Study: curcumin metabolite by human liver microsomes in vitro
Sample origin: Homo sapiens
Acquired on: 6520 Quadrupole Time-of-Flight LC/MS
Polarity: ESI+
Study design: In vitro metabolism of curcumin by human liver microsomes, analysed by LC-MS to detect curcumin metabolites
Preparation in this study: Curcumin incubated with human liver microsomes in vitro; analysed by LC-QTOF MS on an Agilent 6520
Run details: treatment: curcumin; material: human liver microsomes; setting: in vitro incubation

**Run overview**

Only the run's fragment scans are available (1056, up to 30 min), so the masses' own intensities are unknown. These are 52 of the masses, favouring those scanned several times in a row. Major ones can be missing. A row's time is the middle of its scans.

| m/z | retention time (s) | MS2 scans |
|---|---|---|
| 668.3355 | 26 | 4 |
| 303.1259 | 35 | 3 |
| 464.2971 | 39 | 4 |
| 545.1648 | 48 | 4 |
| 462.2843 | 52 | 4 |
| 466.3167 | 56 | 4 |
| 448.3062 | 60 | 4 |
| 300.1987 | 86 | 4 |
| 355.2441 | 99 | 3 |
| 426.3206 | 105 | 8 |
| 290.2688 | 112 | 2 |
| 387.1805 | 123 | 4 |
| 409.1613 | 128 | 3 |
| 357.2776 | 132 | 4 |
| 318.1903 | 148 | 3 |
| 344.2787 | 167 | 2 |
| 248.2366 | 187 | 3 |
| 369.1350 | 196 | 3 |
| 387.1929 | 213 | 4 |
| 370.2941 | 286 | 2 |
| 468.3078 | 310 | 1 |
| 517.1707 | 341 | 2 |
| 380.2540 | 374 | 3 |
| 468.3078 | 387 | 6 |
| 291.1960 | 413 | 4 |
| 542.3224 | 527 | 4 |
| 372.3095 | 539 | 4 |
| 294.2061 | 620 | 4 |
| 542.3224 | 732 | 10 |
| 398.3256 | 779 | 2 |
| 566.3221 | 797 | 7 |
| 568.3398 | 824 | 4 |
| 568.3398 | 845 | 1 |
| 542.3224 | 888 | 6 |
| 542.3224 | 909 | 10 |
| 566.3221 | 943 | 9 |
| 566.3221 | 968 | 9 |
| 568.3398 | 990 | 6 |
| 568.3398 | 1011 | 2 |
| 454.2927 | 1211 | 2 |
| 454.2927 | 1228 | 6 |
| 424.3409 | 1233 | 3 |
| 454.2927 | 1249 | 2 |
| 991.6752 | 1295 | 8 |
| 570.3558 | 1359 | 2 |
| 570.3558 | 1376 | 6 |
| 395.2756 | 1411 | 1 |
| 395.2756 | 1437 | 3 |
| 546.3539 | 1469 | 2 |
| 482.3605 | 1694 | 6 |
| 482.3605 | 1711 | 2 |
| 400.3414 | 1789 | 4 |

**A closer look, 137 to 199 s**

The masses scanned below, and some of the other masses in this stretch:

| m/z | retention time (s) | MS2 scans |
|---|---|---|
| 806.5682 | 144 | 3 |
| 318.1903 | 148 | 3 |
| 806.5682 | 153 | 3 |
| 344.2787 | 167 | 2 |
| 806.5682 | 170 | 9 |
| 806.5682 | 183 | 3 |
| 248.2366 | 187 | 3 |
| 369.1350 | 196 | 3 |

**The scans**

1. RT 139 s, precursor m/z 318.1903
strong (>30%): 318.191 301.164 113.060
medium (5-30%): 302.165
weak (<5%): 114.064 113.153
Neutral losses: NH3 to 301.164. Formula candidates: C15H28NO6+, score 0.88. Under C15H28NO6+: peaks explained: 301.164 C15H25O6+, 113.060 C6H9O2+. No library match.

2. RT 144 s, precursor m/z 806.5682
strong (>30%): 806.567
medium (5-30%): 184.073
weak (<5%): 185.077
Probably PC 38:6, C46H80NO8P, as [M+H]+.

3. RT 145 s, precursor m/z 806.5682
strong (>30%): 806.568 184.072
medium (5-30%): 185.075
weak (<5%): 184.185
Ion formula C46H81NO8P+; adduct and structure open. Likely class: Glycerophospholipids.

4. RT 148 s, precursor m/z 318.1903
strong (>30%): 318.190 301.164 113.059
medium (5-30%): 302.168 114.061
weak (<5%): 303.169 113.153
Neutral losses: NH3 to 301.164. Formula candidates: C15H28NO6+, score 0.77. Under C15H28NO6+: fragment formulas: 301.164 C15H25O6+, 113.059 C6H9O2+. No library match.

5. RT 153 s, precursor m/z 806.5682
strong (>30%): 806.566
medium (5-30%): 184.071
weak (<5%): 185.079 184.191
Tentative composition C46H81NO8P+. Likely class: Glycerophospholipids.

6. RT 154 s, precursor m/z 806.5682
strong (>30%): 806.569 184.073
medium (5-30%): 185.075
Probably PC 38:6, C46H80NO8P, as [M+H]+.

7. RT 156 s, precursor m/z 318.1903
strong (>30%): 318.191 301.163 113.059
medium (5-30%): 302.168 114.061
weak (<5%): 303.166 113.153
Neutral losses: NH3 to 301.163. Formula candidates: C15H28NO6+, score 0.87. Under C15H28NO6+: fragments: 301.163 C15H25O6+, 113.059 C6H9O2+. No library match.

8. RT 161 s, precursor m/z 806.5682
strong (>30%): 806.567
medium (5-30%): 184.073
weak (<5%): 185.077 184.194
Ion formula C46H81NO8P+; adduct and structure open. Likely class: Glycerophospholipids.

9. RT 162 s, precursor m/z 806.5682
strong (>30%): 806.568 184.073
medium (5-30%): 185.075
Probably PC 38:6, C46H80NO8P, as [M+H]+.

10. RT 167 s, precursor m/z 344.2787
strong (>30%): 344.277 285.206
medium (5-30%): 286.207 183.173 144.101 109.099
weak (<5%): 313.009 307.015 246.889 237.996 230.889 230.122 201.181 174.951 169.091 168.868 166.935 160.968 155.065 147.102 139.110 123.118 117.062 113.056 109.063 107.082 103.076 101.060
Tentative composition C19H38NO4+. A better scan would help confirm this.
Peak assignments: 344.277 C19H38NO4+ (precursor); 285.206 C16H29O4+; 183.173 C12H23O+; 147.102 C7H15O3+; 144.101 C7H14NO2+; 101.060 C5H9O2+

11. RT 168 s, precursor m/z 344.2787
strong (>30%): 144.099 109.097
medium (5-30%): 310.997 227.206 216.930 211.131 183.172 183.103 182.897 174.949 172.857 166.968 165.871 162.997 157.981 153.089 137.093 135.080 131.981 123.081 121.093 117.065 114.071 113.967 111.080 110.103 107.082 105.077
Tentative composition C19H38NO4+. Much of the strong signal is not assigned to this ion.

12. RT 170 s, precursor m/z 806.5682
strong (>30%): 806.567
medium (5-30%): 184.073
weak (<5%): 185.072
Probably PC 38:6, C46H80NO8P, as [M+H]+.

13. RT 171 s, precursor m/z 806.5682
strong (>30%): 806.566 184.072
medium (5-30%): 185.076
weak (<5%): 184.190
Level 3: PC 38:6 | C46H80NO8P | [M+H]+.

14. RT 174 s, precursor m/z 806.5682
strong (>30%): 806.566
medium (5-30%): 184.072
Probably PC 38:6, C46H80NO8P, as [M+H]+.

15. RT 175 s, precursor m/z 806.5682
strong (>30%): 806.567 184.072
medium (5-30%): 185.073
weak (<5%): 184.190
PC 38:6, C46H80NO8P, [M+H]+; phosphatidylcholine by its class-specific fragments.

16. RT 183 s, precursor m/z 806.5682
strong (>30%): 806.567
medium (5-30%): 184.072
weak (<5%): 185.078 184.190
Ion C46H81NO8P+, likely [M+H]+ of C46H80NO8P; structure open. Likely class: Glycerophospholipids.

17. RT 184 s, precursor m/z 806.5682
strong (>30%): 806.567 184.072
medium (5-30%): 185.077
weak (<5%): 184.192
Probably PC 38:6, C46H80NO8P, as [M+H]+.

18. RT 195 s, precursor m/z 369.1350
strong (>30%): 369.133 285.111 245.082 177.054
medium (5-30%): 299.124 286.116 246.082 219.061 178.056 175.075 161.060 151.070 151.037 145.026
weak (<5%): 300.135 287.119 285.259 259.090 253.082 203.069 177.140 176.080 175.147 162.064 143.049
[M+H]+ of C21H20O6, probably curcumin, COc1cc(C=CC(=O)CC(=O)C=Cc2ccc(O)c(OC)c2)ccc1O. Likely class: Diarylheptanoids. A better scan would help confirm this.
Peak assignments: 369.133 C21H21O6+ (precursor); 285.111 C17H17O4+; 245.082 C14H13O4+ from *C=CC(=O)CC(=O)C=Cc1ccc(O)c(OC)c1; 203.069 C12H11O3+; 177.054 C10H9O3+ feruloyl acylium; 175.075 C11H11O2+
Candidates for C21H20O6 [M+H]+, with the chance of each: 0.81 curcumin, COc1cc(C=CC(=O)CC(=O)C=Cc2ccc(O)c(OC)c2)ccc1O; 0.19 other

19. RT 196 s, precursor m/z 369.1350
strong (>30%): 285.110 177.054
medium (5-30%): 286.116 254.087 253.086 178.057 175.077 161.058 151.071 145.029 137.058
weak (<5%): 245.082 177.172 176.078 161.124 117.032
Putatively curcumin (C21H20O6, [M+H]+): COc1cc(C=CC(=O)CC(=O)C=Cc2ccc(O)c(OC)c2)ccc1O Could also be COc1cc(C=CC(=O)C=C(O)C=Cc2ccc(O)c(OC)c2)ccc1O. Belongs to Phenylpropanoids and polyketides > Diarylheptanoids.
Peak assignments: 285.110 C17H17O4+; 253.086 C16H13O3+; 177.054 C10H9O3+; 145.029 C9H5O2+

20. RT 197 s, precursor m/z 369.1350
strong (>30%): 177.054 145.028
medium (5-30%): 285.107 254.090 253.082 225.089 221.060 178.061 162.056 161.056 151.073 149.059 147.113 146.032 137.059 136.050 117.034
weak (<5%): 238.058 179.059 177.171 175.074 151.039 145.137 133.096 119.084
C21H20O6, seen as [M+H]+. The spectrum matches curcumin, COc1cc(C=CC(=O)CC(=O)C=Cc2ccc(O)c(OC)c2)ccc1O (MSI level 2). Belongs to Phenylpropanoids and polyketides / Diarylheptanoids.
Peak assignments: 225.089 C15H13O2+; 221.060 C15H9O2+; 178.061 C10H10O3+•; 177.054 C10H9O3+ feruloyl acylium; 149.059 C9H9O2+ from *C=Cc1ccc(O)c(OC)c1; 145.028 C9H5O2+; 137.059 C8H9O2+; 117.034 C8H5O+

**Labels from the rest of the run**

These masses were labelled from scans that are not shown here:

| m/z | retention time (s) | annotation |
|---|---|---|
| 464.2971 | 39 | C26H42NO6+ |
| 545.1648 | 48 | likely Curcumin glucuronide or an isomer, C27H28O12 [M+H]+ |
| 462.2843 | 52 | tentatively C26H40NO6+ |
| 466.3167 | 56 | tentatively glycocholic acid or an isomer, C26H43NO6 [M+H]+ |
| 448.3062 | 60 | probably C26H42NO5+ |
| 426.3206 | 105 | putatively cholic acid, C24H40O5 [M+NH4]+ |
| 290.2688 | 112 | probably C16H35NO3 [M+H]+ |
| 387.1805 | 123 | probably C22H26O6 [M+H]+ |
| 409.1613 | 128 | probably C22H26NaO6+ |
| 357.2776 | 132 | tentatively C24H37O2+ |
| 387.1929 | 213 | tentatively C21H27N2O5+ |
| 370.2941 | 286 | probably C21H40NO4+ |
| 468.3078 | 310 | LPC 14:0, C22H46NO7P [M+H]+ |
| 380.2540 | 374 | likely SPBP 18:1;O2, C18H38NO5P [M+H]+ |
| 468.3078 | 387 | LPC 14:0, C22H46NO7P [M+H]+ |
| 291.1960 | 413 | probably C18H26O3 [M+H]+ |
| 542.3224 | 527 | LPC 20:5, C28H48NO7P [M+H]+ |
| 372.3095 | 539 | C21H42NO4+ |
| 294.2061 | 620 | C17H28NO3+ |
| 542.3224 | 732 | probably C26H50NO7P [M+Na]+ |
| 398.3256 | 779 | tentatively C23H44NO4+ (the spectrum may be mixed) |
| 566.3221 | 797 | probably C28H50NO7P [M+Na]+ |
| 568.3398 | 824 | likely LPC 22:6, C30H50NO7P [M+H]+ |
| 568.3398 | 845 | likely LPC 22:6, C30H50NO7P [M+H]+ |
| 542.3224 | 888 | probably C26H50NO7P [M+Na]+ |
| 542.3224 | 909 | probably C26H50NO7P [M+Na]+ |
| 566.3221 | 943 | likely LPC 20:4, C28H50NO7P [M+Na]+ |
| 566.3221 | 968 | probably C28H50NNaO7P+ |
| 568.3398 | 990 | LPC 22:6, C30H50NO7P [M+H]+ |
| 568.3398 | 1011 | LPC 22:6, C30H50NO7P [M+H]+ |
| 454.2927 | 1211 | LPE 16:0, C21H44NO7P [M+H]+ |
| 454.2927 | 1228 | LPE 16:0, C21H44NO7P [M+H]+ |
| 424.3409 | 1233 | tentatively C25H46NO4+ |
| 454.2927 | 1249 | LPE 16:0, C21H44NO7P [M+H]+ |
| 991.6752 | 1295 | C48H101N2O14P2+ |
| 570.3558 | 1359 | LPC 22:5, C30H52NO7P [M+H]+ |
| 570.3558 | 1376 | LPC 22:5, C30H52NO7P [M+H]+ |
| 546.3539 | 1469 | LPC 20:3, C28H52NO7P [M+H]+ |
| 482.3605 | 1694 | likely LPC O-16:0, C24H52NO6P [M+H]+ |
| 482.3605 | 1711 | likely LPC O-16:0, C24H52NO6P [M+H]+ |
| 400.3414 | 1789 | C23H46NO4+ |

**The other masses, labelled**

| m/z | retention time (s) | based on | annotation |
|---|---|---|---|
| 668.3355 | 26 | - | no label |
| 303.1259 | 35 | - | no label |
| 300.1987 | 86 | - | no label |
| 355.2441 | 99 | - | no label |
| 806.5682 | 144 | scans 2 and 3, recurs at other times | likely PC 38:6, C46H80NO8P [M+H]+ (perhaps background, or a peak's tail) |
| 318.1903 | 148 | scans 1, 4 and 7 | no label |
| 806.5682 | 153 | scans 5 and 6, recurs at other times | likely PC 38:6, C46H80NO8P [M+H]+ (perhaps background, or a peak's tail) |
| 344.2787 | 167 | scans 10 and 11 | tentatively C19H38NO4+ |
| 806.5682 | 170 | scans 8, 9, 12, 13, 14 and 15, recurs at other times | likely PC 38:6, C46H80NO8P [M+H]+ (perhaps background, or a peak's tail) |
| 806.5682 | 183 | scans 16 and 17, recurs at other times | likely PC 38:6, C46H80NO8P [M+H]+ (perhaps background, or a peak's tail) |
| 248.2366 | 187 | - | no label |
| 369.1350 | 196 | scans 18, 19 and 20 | likely curcumin, C21H20O6 [M+H]+ |
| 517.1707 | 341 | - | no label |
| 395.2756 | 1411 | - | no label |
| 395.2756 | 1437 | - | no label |